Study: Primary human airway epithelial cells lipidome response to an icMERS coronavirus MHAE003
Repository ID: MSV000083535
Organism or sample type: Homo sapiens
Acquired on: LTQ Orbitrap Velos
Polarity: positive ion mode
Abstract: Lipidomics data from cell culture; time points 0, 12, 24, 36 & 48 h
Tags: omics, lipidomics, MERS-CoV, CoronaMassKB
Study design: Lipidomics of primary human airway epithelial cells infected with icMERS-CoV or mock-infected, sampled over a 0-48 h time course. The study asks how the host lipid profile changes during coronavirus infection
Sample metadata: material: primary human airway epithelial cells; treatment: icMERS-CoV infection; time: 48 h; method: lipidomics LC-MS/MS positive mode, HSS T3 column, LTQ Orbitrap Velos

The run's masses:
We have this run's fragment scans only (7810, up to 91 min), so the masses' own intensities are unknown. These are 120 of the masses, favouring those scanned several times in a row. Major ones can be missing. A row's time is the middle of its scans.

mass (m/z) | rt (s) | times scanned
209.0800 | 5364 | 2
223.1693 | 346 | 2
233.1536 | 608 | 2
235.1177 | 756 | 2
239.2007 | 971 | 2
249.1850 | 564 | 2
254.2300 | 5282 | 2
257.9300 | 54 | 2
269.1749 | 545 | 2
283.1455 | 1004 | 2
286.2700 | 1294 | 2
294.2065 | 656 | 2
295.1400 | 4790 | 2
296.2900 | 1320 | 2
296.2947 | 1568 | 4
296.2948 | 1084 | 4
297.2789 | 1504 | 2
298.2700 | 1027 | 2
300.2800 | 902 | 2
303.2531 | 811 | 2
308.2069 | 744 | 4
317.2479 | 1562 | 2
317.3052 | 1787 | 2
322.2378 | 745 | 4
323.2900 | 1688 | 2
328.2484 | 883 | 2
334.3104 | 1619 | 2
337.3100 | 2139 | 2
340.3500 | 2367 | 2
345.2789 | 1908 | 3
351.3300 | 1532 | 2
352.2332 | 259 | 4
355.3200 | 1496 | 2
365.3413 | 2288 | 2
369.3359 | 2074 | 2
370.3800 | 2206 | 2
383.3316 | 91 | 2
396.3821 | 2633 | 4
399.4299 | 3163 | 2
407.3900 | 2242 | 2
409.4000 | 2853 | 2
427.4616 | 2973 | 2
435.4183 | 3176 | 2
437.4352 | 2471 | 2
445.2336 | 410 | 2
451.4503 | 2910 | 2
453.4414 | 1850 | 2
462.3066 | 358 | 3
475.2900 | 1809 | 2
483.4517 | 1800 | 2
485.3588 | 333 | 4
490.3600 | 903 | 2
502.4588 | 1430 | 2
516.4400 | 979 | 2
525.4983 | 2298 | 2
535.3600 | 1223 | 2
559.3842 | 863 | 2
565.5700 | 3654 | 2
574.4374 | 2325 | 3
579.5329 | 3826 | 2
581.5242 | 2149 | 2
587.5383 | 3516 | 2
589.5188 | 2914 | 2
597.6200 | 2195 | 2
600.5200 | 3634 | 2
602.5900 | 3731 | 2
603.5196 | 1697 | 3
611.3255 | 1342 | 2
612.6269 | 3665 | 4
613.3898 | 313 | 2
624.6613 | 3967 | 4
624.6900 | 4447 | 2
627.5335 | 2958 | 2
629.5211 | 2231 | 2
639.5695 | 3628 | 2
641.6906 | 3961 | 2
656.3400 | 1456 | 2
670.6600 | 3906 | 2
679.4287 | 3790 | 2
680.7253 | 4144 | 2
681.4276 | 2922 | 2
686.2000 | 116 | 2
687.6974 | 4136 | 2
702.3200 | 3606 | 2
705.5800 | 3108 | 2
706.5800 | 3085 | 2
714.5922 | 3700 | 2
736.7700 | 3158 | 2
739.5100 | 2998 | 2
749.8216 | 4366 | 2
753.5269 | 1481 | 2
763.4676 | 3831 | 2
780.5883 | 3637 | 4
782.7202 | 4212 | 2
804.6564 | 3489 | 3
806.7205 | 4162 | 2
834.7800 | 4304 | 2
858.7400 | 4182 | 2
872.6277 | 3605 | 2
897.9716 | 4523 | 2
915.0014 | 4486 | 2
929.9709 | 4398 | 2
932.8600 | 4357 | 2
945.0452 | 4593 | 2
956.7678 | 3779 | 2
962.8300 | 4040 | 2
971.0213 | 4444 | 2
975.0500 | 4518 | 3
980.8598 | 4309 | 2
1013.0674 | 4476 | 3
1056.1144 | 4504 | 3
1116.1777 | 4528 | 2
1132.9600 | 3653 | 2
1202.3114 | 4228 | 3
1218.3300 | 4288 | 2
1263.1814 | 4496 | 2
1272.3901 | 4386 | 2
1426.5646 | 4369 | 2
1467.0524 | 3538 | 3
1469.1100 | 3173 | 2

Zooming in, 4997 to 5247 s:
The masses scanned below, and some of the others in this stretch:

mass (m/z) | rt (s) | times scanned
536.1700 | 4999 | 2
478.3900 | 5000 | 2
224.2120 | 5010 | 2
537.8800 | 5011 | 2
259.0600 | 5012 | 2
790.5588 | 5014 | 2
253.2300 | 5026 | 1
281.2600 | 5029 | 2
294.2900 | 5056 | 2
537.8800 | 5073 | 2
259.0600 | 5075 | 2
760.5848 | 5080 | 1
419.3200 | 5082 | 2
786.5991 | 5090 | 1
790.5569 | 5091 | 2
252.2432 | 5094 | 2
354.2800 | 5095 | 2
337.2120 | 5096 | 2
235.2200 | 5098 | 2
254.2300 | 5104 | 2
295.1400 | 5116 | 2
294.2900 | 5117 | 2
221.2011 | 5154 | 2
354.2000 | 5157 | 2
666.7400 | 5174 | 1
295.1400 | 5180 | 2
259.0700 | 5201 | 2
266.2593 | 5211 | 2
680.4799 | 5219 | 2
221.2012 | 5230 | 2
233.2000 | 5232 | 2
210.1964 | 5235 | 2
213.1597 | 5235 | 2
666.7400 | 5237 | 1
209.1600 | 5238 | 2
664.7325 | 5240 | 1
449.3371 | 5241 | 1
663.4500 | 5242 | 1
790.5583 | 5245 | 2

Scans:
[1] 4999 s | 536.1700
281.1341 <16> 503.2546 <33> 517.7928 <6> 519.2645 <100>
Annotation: Likely siloxane background ion. A better scan would help confirm this. Estimated probability 0.93.

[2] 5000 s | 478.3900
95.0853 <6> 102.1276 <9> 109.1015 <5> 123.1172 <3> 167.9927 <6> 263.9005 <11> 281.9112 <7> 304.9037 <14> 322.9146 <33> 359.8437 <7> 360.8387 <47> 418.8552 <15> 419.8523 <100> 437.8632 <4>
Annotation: By mass alone: 109.1015 C8H13+, 102.1276 C6H16N+, 95.0853 C7H11+.

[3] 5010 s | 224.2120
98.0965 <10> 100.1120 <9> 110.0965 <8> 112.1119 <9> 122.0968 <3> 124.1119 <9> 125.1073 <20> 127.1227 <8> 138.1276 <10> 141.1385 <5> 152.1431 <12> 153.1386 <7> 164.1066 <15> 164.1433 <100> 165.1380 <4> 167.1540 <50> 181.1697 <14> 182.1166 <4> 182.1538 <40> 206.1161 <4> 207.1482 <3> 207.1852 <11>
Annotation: C13H26N3+; most likely C13H25N3 as [M+H]+. No structure assigned. Estimated probability 0.87.
Peaks:
- 98.0965 C6H12N+
- 100.1120 C6H14N+
- 110.0965 C7H12N+
- 112.1119 C7H14N+
- 124.1119 C8H14N+
- 125.1073 C7H13N2+
- 127.1227 C7H15N2+
- 138.1276 C9H16N+
- 141.1385 C8H17N2+
- 152.1431 C10H18N+
- 153.1386 C9H17N2+
- 164.1433 C11H18N+
- 165.1380 C10H17N2+
- 167.1540 C10H19N2+
- 181.1697 C11H21N2+
- 207.1852 C13H23N2+
Chance of each structure for C13H25N3 [M+H]+:
- CC(C)C1N2CC3(C)CN1CC(C)(C2)C3N 11%
- something else 89%

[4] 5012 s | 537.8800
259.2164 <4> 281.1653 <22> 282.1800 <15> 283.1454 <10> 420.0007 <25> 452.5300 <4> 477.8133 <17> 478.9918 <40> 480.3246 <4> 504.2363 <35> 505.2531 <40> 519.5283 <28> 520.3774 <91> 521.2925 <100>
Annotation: Likely inorganic or metal-containing ion. A better scan would help confirm this. Estimated probability 0.78.

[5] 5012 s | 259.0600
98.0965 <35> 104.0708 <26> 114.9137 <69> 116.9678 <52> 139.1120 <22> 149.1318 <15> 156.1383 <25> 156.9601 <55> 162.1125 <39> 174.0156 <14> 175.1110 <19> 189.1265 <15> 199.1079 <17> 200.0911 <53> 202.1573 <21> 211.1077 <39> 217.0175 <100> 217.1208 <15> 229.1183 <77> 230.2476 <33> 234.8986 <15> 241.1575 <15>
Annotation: By mass alone: 104.0708 C4H10NO2+, 98.0965 C6H12N+.

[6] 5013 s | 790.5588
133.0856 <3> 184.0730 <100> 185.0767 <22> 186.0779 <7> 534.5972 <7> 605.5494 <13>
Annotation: C42H81NO10P+; most likely C42H80NO10P as [M+H]+. No structure assigned. Estimated probability 0.90. Class: Glycerophospholipids.
Peaks:
- 184.0730 C5H15NO4P+
- 534.5972 C37H76N+
- 605.5494 C39H73O4+

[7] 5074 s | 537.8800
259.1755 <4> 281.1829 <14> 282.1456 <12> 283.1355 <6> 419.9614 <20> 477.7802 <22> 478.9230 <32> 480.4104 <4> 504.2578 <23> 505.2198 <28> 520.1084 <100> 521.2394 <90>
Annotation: Likely inorganic or metal-containing ion. A better scan would help confirm this. Estimated probability 0.78.

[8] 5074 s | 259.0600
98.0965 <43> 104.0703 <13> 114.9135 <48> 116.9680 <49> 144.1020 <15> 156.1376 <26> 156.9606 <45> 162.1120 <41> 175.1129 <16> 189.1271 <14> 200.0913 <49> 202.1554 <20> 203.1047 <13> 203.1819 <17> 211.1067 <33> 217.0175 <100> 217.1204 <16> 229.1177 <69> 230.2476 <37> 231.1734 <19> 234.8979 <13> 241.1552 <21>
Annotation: By mass alone: 104.0703 C4H10NO2+, 98.0965 C6H12N+.

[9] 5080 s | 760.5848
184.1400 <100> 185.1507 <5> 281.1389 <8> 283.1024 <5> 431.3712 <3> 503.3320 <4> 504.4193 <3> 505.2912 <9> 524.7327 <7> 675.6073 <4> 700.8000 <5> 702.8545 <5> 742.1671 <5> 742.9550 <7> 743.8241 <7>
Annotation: Ion formula probably C42H83NO8P+. A better scan would help confirm this. Much of the strong signal is not assigned to this ion.

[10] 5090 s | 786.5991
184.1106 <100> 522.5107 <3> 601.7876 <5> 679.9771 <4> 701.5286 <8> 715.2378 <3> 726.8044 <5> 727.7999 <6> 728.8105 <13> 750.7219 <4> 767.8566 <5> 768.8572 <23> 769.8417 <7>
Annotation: Ion formula probably C44H85NO8P+. Estimated probability 0.64.
Peaks:
- 701.5286 C43H74O5P+

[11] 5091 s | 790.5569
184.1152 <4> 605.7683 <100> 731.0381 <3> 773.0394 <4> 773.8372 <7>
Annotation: Composition C42H81NO10P+; not identified further. A better scan would help confirm this. Much of the strong signal is not assigned to this ion.

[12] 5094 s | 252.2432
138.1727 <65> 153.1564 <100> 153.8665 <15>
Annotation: Composition C15H30N3+; not identified further. A better scan would help confirm this. Much of the strong signal is not assigned to this ion.

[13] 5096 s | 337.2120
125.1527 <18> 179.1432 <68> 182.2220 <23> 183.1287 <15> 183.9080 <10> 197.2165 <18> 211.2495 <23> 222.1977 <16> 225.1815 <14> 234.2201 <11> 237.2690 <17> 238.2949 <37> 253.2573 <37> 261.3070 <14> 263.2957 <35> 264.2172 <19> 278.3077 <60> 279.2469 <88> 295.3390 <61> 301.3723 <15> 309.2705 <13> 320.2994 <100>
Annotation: Ion formula probably C18H29N2O4+.

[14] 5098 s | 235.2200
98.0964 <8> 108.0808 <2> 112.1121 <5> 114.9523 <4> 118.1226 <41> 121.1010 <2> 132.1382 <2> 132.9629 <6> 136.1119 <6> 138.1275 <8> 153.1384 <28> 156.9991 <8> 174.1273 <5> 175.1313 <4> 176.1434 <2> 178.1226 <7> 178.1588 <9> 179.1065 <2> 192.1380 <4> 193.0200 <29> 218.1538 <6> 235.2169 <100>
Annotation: No confident match or formula.

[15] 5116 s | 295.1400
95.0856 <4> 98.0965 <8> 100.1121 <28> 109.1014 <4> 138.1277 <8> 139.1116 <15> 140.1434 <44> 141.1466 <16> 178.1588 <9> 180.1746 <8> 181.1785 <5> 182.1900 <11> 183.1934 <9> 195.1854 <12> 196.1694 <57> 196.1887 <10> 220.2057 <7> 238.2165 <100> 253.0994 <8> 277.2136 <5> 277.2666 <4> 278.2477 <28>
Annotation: By mass alone: 140.1434 C9H18N+, 138.1277 C9H16N+, 100.1121 C6H14N+, 98.0965 C6H12N+.

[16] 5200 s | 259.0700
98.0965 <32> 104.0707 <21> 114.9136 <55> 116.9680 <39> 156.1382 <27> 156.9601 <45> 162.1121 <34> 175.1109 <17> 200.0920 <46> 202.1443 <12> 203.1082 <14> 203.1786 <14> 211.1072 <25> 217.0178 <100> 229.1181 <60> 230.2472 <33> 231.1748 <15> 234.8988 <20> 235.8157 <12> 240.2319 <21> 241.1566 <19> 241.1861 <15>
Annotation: By mass alone: 104.0707 C4H10NO2+.

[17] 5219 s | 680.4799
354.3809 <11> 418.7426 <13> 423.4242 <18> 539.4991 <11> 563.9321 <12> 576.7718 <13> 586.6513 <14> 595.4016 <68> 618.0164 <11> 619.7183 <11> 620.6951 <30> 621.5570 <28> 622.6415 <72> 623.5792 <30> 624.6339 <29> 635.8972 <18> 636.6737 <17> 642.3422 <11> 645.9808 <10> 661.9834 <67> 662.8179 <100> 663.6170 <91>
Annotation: Ion formula probably C42H67NO4P+. This ion alone may not settle the call.

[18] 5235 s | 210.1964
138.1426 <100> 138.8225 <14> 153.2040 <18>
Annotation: Composition C12H24N3+; not identified further. A better scan would help confirm this. Much of the strong signal is not assigned to this ion.

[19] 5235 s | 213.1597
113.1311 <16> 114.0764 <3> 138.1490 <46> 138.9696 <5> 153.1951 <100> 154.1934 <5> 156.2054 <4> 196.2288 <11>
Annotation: Composition C11H21N2O2+; not identified further. A better scan would help confirm this. Much of the strong signal is not assigned to this ion.

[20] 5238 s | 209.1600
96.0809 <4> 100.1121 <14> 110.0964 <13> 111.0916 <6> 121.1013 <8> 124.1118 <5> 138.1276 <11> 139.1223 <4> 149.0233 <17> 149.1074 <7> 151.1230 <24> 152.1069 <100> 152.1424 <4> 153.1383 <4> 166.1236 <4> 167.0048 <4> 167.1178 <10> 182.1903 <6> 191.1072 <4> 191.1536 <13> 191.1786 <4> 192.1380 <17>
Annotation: No confident match or formula.

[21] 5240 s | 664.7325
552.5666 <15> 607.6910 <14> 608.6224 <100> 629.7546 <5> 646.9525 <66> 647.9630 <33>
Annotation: Likely inorganic or metal-containing ion. Estimated probability 0.80.

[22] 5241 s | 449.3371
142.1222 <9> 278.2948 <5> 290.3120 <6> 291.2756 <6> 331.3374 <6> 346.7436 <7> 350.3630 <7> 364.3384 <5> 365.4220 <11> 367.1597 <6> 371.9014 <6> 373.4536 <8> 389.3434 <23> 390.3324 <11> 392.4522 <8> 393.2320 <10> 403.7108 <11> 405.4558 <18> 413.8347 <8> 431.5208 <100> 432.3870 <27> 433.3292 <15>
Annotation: Ion formula probably C26H45N2O4+. A better scan would help confirm this.

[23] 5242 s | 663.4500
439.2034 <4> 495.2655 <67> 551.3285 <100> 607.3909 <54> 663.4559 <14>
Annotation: Likely Tris(2,4-di-tert-butylphenyl)phosphate, CC(C)(C)c1ccc(OP(=O)(Oc2ccc(C(C)(C)C)cc2C(C)(C)C)Oc2ccc(C(C)(C)C)cc2C(C)(C)C)c(C(C)(C)C)c1 (C42H63O4P, [M+H]+). Estimated probability 0.80. Class: Organic phosphoric acids and derivatives.
Peaks:
- 439.2034 C26H32O4P+
- 495.2655 C30H40O4P+
- 551.3285 C34H48O4P+
- 607.3909 C38H56O4P+
- 663.4559 C42H64O4P+ (precursor)
Chance of each structure for C42H63O4P [M+H]+:
- Tris(2,4-di-tert-butylphenyl)phosphate, CC(C)(C)c1ccc(OP(=O)(Oc2ccc(C(C)(C)C)cc2C(C)(C)C)Oc2ccc(C(C)(C)C)cc2C(C)(C)C)c(C(C)(C)C)c1 80%
- tris(3,5-ditert-butylphenyl) phosphate, CC(C)(C)c1cc(OP(=O)(Oc2cc(C(C)(C)C)cc(C(C)(C)C)c2)Oc2cc(C(C)(C)C)cc(C(C)(C)C)c2)cc(C(C)(C)C)c1 4%
- something else 16%

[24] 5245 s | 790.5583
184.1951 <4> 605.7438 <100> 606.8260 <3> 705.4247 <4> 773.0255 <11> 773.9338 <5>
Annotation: Composition C42H81NO10P+; not identified further. A better scan would help confirm this. Much of the strong signal is not assigned to this ion.

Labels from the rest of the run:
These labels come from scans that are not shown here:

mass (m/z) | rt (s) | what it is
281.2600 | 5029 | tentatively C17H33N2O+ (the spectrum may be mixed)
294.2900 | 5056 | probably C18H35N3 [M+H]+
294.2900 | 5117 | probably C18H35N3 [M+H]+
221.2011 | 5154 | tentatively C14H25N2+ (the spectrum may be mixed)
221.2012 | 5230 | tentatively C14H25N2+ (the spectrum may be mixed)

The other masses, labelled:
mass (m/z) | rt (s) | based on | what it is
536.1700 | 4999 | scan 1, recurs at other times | probably a siloxane background ion (perhaps background, or a peak's tail)
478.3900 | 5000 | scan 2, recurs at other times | unknown (perhaps background, or a peak's tail)
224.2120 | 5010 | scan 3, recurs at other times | probably C13H25N3 [M+H]+ (perhaps background, or a peak's tail)
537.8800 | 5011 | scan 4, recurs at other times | probably an inorganic or metal-containing ion (perhaps background, or a peak's tail)
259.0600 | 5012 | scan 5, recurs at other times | unknown (perhaps background, or a peak's tail)
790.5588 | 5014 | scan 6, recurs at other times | probably C42H80NO10P [M+H]+ (perhaps background, or a peak's tail)
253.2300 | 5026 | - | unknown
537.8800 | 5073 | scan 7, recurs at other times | probably an inorganic or metal-containing ion (perhaps background, or a peak's tail)
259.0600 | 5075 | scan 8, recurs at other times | unknown (perhaps background, or a peak's tail)
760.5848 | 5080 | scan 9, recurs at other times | tentatively C42H83NO8P+ (the spectrum may be mixed) (perhaps background, or a peak's tail)
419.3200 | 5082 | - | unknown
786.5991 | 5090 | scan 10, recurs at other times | tentatively C44H85NO8P+ (perhaps background, or a peak's tail)
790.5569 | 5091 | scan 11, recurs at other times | probably C42H81NO10P+ (the spectrum may be mixed) (perhaps background, or a peak's tail)
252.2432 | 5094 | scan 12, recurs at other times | probably C15H30N3+ (the spectrum may be mixed) (perhaps background, or a peak's tail)
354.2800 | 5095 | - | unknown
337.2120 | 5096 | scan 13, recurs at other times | tentatively C18H29N2O4+ (perhaps background, or a peak's tail)
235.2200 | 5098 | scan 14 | unknown
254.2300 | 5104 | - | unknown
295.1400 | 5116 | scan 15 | unknown
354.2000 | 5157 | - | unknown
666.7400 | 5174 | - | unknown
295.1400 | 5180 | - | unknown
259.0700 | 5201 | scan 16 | unknown
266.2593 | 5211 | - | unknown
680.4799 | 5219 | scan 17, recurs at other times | tentatively C42H67NO4P+ (perhaps background, or a peak's tail)
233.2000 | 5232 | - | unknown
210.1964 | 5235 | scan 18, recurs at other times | probably C12H24N3+ (the spectrum may be mixed) (perhaps background, or a peak's tail)
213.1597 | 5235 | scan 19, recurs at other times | probably C11H21N2O2+ (the spectrum may be mixed) (perhaps background, or a peak's tail)
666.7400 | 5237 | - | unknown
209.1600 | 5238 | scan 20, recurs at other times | unknown (perhaps background, or a peak's tail)
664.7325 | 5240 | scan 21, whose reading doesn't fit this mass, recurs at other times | unknown (perhaps background, or a peak's tail)
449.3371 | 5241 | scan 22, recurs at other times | tentatively C26H45N2O4+ (perhaps background, or a peak's tail)
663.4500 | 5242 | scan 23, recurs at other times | likely Tris(2,4-di-tert-butylphenyl)phosphate, C42H63O4P [M+H]+, usually a lab contaminant (perhaps background, or a peak's tail)
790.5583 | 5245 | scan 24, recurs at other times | probably C42H81NO10P+ (the spectrum may be mixed) (perhaps background, or a peak's tail)